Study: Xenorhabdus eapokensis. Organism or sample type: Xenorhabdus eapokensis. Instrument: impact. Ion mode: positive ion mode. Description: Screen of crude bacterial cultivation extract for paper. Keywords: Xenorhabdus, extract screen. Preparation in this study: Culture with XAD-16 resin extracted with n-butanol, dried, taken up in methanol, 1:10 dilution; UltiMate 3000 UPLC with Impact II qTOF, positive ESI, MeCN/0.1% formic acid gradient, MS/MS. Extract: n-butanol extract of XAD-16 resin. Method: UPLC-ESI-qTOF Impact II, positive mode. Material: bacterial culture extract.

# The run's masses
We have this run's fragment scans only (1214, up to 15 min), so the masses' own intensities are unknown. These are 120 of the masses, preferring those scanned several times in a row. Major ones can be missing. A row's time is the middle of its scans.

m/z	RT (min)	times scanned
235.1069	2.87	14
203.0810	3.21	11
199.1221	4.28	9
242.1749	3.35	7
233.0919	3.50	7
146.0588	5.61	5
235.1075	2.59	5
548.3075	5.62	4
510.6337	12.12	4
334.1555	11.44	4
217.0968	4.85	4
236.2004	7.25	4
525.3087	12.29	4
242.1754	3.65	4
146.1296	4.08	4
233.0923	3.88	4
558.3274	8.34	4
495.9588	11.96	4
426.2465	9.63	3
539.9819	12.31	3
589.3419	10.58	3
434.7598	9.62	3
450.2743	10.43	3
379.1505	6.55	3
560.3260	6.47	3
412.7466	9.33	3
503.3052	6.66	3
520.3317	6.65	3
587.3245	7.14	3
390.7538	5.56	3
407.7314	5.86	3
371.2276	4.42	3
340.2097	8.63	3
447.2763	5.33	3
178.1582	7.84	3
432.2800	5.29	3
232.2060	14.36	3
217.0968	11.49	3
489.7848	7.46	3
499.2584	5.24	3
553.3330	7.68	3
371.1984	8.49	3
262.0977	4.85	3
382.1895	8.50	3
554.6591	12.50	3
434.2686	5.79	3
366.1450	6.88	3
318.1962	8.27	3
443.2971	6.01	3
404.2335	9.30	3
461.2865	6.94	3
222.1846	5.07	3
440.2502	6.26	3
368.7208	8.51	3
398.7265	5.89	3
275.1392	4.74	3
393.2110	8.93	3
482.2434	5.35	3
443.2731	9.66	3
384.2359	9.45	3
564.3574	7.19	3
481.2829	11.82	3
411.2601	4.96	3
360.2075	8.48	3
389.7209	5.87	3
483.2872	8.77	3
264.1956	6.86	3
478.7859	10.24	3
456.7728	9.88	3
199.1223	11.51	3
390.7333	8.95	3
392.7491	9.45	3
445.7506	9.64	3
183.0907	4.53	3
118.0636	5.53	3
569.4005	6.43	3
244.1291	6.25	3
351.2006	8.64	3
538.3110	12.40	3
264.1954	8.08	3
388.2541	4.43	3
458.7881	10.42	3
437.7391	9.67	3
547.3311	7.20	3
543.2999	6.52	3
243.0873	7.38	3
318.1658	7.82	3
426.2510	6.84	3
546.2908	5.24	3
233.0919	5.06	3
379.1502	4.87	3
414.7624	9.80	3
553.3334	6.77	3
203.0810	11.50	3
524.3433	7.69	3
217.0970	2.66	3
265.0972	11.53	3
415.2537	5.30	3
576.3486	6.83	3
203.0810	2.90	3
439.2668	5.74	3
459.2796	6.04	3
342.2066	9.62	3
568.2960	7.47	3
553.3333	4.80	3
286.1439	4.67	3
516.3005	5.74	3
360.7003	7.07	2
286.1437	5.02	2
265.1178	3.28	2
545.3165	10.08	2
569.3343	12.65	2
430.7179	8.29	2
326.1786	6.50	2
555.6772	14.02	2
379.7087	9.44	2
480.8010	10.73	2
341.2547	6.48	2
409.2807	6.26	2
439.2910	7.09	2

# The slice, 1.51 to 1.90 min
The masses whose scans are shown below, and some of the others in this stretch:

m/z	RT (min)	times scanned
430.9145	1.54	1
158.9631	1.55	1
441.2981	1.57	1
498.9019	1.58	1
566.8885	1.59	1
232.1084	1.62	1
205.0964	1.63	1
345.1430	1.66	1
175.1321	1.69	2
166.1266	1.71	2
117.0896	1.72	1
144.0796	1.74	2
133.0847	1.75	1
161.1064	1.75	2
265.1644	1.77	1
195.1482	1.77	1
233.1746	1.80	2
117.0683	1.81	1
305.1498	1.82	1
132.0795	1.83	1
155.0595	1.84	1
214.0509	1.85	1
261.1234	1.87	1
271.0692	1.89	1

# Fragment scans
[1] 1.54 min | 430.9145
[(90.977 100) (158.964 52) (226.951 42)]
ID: Likely salt cluster ion. (p = 0.84)

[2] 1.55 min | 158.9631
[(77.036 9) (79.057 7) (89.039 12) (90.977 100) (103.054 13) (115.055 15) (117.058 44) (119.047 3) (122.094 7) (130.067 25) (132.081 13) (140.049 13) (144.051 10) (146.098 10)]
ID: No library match. No confident formula.

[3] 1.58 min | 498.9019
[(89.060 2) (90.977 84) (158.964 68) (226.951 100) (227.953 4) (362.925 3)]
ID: Likely salt cluster ion. (p = 0.96)

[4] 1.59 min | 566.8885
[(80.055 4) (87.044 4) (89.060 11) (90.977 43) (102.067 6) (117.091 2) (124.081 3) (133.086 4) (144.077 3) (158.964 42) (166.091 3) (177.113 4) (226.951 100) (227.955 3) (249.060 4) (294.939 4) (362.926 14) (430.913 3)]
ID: Likely salt cluster ion. (p = 0.80)

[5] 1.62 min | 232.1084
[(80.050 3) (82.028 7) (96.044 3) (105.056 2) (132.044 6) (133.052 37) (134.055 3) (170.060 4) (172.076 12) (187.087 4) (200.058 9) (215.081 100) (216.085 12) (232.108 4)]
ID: Ion formula probably C12H14N3O2+. (p = 0.61).
Assigned peaks:
232.108 C12H14N3O2+ precursor
215.081 C12H11N2O2+ (loss of NH3)
187.087 C11H11N2O+ (loss of CH3NO)
172.076 C11H10NO+ (loss of CH4N2O)
132.044 C8H6NO+
82.028 C4H4NO+

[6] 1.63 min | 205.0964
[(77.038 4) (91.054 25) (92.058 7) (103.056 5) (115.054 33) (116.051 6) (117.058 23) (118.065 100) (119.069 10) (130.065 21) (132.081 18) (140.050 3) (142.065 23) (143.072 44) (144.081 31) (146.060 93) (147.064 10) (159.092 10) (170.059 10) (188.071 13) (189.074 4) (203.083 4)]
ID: Tryptophan, C11H12N2O2, [M+H]+, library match (level 2). SMILES NC(Cc1c[nH]c2ccccc12)C(=O)O.
Assigned peaks:
188.071 C11H10NO2+ (loss of NH3)
170.059 C11H8NO+ (loss of H2O + NH3)
159.092 C10H11N2+ tryptophan immonium
146.060 C9H8NO+ (loss of C2H5NO)
142.065 C10H8N+ (loss of CH5NO2)
132.081 C9H10N+ (loss of C2H3NO2)
130.065 C9H8N+ indolylmethyl (quinolinium)
118.065 C8H8N+ (loss of C3H5NO2)
115.054 C9H7+ (loss of C2H6N2O2)
91.054 C7H7+

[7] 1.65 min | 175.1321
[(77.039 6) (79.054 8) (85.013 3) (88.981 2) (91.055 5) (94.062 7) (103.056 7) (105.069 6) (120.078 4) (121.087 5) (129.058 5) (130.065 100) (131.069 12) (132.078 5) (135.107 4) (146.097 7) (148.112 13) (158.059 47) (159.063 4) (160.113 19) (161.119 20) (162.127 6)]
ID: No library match. No confident formula.

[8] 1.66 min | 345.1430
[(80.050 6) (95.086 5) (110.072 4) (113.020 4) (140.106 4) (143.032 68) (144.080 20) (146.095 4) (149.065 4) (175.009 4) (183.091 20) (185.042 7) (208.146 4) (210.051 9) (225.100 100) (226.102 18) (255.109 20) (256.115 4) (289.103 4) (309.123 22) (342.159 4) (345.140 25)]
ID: Likely formula C16H22N2O5 ([M+Na]+, ion C16H22N2NaO5+). (p = 0.75).
Assigned peaks:
345.140 C16H22N2NaO5+ precursor
255.109 C13H16N2NaO2+ (loss of C3H6O3)
225.100 C12H14N2NaO+
210.051 C11H9NNaO2+
183.091 C12H11N2+
143.032 C4H8NaO4+
113.020 C3H6NaO3+
95.086 C7H11+
80.050 C5H6N+
Possible structures for C16H22N2O5 [M+Na]+ (probability):
O=CC(NCCc1c[nH]c2ccccc12)C(O)C(O)C(O)CO (in silico): 14%
other: 86%

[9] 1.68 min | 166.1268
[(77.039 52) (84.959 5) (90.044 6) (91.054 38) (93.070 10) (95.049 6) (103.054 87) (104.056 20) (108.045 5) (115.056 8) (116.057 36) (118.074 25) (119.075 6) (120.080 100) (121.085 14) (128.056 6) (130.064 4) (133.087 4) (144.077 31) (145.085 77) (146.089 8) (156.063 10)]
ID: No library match. No confident formula.

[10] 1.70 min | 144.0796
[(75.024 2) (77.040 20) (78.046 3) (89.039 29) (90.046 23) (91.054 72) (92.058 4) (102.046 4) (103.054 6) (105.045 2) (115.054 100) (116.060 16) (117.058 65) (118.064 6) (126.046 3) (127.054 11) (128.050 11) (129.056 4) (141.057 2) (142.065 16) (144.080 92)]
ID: The ion is C10H10N+. May be an in-source fragment. (p = 1.00).
Assigned peaks:
128.050 C9H6N+ (loss of CH4)
127.054 C10H7+ (loss of NH3)
115.054 C9H7+ (loss of CH3N)
103.054 C8H7+ (loss of C2H3N)
91.054 C7H7+ (loss of C3H3N)
89.039 C7H5+ (loss of C3H5N)
77.040 C6H5+ (loss of C4H5N)

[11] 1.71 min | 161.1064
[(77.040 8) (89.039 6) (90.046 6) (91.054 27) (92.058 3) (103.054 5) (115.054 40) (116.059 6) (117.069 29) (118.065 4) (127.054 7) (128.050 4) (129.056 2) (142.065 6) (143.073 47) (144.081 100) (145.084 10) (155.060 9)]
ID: Likely Tryptamine, NCCc1c[nH]c2ccccc12 (C10H12N2, [M+H]+). (p = 0.83).
Assigned peaks:
117.069 C9H9+ (loss of CH4N2)
115.054 C9H7+ (loss of CH6N2)
103.054 C8H7+ (loss of C2H6N2)
91.054 C7H7+ (loss of C3H6N2)
89.039 C7H5+ (loss of C3H8N2)
77.040 C6H5+ phenyl
Possible structures for C10H12N2 [M+H]+ (probability):
Tryptamine, NCCc1c[nH]c2ccccc12: 83%
other: 17%

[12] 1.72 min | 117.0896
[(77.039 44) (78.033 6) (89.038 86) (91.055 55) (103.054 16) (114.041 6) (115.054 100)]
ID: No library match. No confident formula.

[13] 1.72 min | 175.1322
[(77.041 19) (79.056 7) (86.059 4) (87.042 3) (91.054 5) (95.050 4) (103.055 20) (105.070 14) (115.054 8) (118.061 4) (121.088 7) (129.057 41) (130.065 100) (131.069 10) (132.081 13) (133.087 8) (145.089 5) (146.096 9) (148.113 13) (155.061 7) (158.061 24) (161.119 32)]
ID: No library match. No confident formula.

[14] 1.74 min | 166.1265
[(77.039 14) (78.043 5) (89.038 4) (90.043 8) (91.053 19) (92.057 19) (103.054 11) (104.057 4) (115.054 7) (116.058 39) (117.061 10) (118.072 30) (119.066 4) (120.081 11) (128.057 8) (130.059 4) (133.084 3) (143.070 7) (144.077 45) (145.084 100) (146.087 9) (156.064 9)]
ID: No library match. No confident formula.

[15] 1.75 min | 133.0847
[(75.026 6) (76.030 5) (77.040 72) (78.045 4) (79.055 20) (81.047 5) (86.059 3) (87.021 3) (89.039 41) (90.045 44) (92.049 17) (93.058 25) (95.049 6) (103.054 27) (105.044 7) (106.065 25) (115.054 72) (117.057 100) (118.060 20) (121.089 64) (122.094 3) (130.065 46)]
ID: Ion formula probably C9H10N+. What was isolated is the M+1 isotope of that ion. (p = 0.53)

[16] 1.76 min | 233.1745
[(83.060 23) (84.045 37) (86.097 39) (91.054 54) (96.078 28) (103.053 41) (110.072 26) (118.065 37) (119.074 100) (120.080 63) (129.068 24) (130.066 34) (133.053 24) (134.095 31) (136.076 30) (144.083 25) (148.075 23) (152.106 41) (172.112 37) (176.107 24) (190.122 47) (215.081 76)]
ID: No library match. No confident formula. Small ions: 118.065 C8H8N+, 86.097 C5H12N+, 83.060 C4H7N2+.

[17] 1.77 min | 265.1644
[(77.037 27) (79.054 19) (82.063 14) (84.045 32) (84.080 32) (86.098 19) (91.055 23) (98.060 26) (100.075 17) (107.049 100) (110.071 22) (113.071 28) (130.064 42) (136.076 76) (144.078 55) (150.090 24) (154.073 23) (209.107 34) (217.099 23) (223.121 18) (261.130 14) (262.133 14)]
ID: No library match. Ranked ion formulas (unconfirmed): C13H21N4O2+ 0.24. Small ions: 91.055 C7H7+, 84.080 C5H10N+, 84.045 C4H6NO+, 79.054 C6H7+.

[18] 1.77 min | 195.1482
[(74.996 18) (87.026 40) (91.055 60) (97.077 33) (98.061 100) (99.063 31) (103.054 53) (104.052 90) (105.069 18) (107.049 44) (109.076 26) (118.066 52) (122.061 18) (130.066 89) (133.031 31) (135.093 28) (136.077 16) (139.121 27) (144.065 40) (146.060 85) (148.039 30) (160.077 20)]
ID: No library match. No confident formula. Small ions: 97.077 C5H9N2+, 91.055 C7H7+.

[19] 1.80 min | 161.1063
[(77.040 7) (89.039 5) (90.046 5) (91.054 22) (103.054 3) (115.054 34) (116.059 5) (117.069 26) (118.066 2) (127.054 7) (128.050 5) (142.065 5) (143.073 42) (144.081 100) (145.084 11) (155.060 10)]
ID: Likely Tryptamine, NCCc1c[nH]c2ccccc12 (C10H12N2, [M+H]+). (p = 0.83).
Assigned peaks:
117.069 C9H9+ (loss of CH4N2)
115.054 C9H7+ (loss of CH6N2)
91.054 C7H7+ (loss of C3H6N2)
89.039 C7H5+ (loss of C3H8N2)
77.040 C6H5+ phenyl
Possible structures for C10H12N2 [M+H]+ (probability):
Tryptamine, NCCc1c[nH]c2ccccc12: 83%
other: 17%

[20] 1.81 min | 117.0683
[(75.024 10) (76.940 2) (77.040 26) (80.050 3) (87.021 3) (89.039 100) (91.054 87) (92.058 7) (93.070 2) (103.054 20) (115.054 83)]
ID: Ion formula probably C9H9+. May be an in-source fragment. (p = 0.79).
Assigned peaks:
103.054 C8H7+ (loss of CH2)
91.054 C7H7+ (loss of C2H2)
89.039 C7H5+ (loss of C2H4)

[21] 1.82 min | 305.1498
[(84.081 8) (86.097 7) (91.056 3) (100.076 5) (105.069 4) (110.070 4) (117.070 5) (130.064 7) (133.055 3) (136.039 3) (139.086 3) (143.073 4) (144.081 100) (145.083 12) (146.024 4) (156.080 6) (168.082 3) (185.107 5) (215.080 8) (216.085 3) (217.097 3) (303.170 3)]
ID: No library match. No confident formula. Small ions: 117.070 C9H9+, 86.097 C5H12N+, 84.081 C5H10N+.

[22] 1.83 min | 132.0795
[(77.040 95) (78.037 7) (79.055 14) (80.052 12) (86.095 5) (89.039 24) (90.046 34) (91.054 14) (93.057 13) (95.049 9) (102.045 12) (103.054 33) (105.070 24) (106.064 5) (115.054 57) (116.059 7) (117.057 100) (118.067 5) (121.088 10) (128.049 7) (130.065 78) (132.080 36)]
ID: The ion is C9H10N+. (p = 1.00).
Assigned peaks:
132.080 C9H10N+ precursor
118.067 C8H8N+ (loss of CH2)
115.054 C9H7+ (loss of NH3)
106.064 C7H8N+ (loss of C2H2)
105.070 C8H9+ (loss of HCN)
103.054 C8H7+ (loss of CH3N)
91.054 C7H7+ (loss of C2H3N)
89.039 C7H5+ (loss of C2H5N)
79.055 C6H7+ (loss of C3H3N)
77.040 C6H5+ (loss of C3H5N)

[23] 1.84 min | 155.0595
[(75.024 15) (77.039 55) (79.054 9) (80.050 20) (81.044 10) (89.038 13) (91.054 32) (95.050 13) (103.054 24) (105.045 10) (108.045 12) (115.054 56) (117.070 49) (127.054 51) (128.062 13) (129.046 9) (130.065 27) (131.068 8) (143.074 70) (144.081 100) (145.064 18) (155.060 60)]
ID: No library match. No confident formula. Small ions: 80.050 C5H6N+, 77.039 C6H5+.

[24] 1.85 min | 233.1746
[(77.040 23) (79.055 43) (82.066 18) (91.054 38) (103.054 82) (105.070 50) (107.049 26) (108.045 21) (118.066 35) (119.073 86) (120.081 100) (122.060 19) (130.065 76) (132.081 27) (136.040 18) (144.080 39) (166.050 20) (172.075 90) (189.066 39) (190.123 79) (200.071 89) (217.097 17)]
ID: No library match. No confident formula. Small ions: 132.081 C9H10N+, 130.065 C9H8N+, 118.066 C8H8N+, 82.066 C5H8N+.

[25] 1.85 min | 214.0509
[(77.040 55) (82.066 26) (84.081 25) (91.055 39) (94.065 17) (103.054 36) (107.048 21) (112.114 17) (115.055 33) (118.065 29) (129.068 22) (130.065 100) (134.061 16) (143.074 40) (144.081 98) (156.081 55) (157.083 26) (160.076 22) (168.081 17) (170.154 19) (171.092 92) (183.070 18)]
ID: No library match. No confident formula. Small ions: 115.055 C9H7+, 103.054 C8H7+, 84.081 C5H10N+.

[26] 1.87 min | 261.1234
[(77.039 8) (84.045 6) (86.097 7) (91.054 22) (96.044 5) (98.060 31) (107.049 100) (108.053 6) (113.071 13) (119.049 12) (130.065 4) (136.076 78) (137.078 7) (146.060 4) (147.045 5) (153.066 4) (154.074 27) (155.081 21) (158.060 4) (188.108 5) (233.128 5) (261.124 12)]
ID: C14H16N2O3, [M+H]+: cyclo(tyrosyl-prolyl) or an isomer (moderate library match). O=C1NC(Cc2ccc(O)cc2)C(=O)N2CCCC12.
Assigned peaks:
261.124 C14H17N2O3+ precursor
233.128 C13H17N2O2+ (loss of CO)
188.108 C12H14NO+ (loss of C2H3NO2)
155.081 C7H11N2O2+
153.066 C7H9N2O2+
147.045 C9H7O2+
136.076 C8H10NO+
119.049 C8H7O+
113.071 C5H9N2O+
107.049 C7H7O+
98.060 C5H8NO+
96.044 C5H6NO+
91.054 C7H7+
77.039 C6H5+

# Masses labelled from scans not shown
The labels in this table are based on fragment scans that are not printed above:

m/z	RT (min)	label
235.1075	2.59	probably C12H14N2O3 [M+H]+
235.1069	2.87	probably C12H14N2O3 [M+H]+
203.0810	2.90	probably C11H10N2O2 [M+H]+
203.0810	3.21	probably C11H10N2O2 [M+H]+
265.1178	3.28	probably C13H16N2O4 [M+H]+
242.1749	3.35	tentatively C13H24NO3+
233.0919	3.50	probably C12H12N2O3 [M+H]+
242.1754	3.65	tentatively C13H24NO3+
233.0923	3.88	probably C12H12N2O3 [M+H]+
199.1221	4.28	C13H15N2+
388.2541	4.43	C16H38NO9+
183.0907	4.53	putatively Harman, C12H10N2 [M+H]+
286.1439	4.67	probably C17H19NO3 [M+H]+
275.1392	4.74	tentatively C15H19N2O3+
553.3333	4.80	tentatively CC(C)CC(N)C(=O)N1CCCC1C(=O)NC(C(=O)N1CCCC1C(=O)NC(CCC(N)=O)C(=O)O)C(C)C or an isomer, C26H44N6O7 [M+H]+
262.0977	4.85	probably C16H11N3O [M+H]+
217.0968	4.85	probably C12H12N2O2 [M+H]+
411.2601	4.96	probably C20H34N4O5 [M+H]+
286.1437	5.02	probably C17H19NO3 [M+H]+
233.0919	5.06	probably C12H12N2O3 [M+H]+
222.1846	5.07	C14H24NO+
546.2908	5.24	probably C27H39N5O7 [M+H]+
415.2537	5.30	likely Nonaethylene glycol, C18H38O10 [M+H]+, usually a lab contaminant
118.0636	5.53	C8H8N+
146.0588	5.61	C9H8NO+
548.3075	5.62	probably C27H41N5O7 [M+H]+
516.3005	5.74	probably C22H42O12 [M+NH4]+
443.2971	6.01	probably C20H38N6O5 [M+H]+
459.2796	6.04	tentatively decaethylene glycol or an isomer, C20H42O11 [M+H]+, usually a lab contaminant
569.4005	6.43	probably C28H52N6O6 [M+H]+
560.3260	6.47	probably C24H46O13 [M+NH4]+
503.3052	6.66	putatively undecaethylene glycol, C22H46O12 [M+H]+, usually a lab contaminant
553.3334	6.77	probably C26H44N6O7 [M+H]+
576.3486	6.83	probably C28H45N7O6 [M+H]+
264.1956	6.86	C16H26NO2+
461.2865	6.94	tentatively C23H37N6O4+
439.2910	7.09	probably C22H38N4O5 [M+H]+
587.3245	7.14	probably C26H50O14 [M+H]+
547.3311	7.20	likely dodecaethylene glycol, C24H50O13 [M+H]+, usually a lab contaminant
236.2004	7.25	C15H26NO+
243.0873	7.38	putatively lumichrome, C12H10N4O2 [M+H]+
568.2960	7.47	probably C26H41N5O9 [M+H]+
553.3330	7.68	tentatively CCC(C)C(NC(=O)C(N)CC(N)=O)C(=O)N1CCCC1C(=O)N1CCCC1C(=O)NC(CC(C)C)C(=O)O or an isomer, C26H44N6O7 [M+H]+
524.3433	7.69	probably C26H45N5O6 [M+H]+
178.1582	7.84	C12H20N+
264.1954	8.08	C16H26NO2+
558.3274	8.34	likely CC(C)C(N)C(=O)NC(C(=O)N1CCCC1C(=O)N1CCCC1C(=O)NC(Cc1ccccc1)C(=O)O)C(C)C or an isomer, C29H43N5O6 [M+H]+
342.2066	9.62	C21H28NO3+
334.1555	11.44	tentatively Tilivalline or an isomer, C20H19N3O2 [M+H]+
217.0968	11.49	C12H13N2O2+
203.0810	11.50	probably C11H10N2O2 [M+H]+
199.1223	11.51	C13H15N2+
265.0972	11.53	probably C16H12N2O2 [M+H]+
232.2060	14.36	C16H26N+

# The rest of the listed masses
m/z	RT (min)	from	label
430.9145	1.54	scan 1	probably a salt cluster ion
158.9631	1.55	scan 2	no label
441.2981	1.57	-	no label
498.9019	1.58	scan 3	probably a salt cluster ion
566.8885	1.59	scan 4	probably a salt cluster ion
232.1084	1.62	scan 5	tentatively C12H14N3O2+
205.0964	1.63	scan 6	putatively Tryptophan, C11H12N2O2 [M+H]+
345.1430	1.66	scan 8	probably C16H22N2O5 [M+Na]+
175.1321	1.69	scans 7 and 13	no label
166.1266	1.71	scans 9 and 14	no label
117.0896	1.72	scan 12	no label
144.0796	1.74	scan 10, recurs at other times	C10H10N+ (perhaps background, or a peak's tail)
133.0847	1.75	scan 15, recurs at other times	perhaps an isotope peak of C9H10N+ (perhaps background, or a peak's tail)
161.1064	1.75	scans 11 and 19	likely Tryptamine, C10H12N2 [M+H]+
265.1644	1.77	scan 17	no label
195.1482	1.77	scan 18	no label
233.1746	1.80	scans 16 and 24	no label
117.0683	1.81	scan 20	tentatively C9H9+
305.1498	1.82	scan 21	no label
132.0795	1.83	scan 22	C9H10N+
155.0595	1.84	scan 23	no label
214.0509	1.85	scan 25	no label
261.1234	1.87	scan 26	tentatively cyclo(tyrosyl-prolyl) or an isomer, C14H16N2O3 [M+H]+
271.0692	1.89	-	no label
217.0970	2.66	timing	probably [M+H-H2O]+ of the molecule that gives 235.1075 (C12H14N2O3)
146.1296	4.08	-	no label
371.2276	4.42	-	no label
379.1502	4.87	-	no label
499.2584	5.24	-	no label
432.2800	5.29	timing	probably [M+NH4]+ of the molecule that gives 415.2537 (likely Nonaethylene glycol), usually a lab contaminant
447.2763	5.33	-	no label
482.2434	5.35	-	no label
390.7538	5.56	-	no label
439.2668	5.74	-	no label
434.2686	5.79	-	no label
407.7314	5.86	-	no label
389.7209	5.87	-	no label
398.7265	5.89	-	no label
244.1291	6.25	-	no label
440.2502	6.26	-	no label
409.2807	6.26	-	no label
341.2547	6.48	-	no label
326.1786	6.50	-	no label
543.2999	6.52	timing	probably [M+H]+ of the molecule that gives 560.3260 (C24H46O13)
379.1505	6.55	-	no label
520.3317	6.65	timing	probably [M+NH4]+ of the molecule that gives 503.3052 (putatively undecaethylene glycol), usually a lab contaminant
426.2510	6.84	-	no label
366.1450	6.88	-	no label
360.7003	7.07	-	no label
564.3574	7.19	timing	probably [M+NH4]+ of the molecule that gives 547.3311 (likely dodecaethylene glycol), usually a lab contaminant
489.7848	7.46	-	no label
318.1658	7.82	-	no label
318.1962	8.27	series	probably a PEG-type polymer or detergent, one of a series 44.026 Da apart in neutral mass
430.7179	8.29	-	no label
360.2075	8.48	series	probably a PEG-type polymer or detergent, one of a series 44.026 Da apart in neutral mass
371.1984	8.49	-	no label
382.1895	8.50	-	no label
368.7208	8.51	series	probably a PEG-type polymer or detergent, one of a series 44.026 Da apart in neutral mass
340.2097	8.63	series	probably a PEG-type polymer or detergent, one of a series 44.026 Da apart in neutral mass
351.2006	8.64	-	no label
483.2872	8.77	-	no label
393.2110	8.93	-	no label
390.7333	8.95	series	probably a PEG-type polymer or detergent, one of a series 44.026 Da apart in neutral mass
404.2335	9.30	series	probably a PEG-type polymer or detergent, one of a series 44.026 Da apart in neutral mass
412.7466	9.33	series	probably a PEG-type polymer or detergent, one of a series 44.026 Da apart in neutral mass
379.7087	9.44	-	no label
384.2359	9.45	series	probably a PEG-type polymer or detergent, one of a series 44.026 Da apart in neutral mass
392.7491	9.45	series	probably a PEG-type polymer or detergent, one of a series 44.026 Da apart in neutral mass
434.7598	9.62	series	probably a PEG-type polymer or detergent, one of a series 44.026 Da apart in neutral mass
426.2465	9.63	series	probably a PEG-type polymer or detergent, one of a series 44.026 Da apart in neutral mass
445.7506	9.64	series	probably a PEG-type polymer or detergent, one of a series 44.026 Da apart in neutral mass
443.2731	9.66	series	probably a PEG-type polymer or detergent, one of a series 44.026 Da apart in neutral mass
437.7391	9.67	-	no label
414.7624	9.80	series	probably a PEG-type polymer or detergent, one of a series 44.026 Da apart in neutral mass
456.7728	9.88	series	probably a PEG-type polymer or detergent, one of a series 44.026 Da apart in neutral mass
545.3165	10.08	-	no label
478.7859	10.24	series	probably a PEG-type polymer or detergent, one of a series 44.026 Da apart in neutral mass
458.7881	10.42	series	probably a PEG-type polymer or detergent, one of a series 44.026 Da apart in neutral mass
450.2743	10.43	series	probably a PEG-type polymer or detergent, one of a series 44.026 Da apart in neutral mass
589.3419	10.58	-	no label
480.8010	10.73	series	probably a PEG-type polymer or detergent, one of a series 44.026 Da apart in neutral mass
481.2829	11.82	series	probably a PEG-type polymer or detergent, one of a series 44.026 Da apart in neutral mass
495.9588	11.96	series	probably a PEG-type polymer or detergent, one of a series 44.026 Da apart in neutral mass
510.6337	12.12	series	probably a PEG-type polymer or detergent, one of a series 44.026 Da apart in neutral mass
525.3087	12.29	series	probably a PEG-type polymer or detergent, one of a series 44.026 Da apart in neutral mass
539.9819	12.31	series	probably a PEG-type polymer or detergent, one of a series 44.026 Da apart in neutral mass
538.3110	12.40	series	probably a PEG-type polymer or detergent, one of a series 44.026 Da apart in neutral mass
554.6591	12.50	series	probably a PEG-type polymer or detergent, one of a series 44.026 Da apart in neutral mass
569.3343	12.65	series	probably a PEG-type polymer or detergent, one of a series 44.026 Da apart in neutral mass
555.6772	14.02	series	probably a PEG-type polymer or detergent, one of a series 44.026 Da apart in neutral mass

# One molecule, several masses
- At 2.59 min, 2 masses probably come from one molecule, C12H14N2O3: 235.1075 [M+H]+ and 217.0970 [M+H-H2O]+.
- At 5.30 min, 2 masses probably come from one molecule, likely Nonaethylene glycol (C18H38O10), usually a lab contaminant: 415.2537 [M+H]+ and 432.2800 [M+NH4]+.
- At 6.47 min, 2 masses probably come from one molecule, C24H46O13: 560.3260 [M+NH4]+ and 543.2999 [M+H]+.
- At 6.66 min, 2 masses probably come from one molecule, putatively undecaethylene glycol (C22H46O12), usually a lab contaminant: 503.3052 [M+H]+ and 520.3317 [M+NH4]+.
- At 7.20 min, 2 masses probably come from one molecule, likely dodecaethylene glycol (C24H50O13), usually a lab contaminant: 547.3311 [M+H]+ and 564.3574 [M+NH4]+.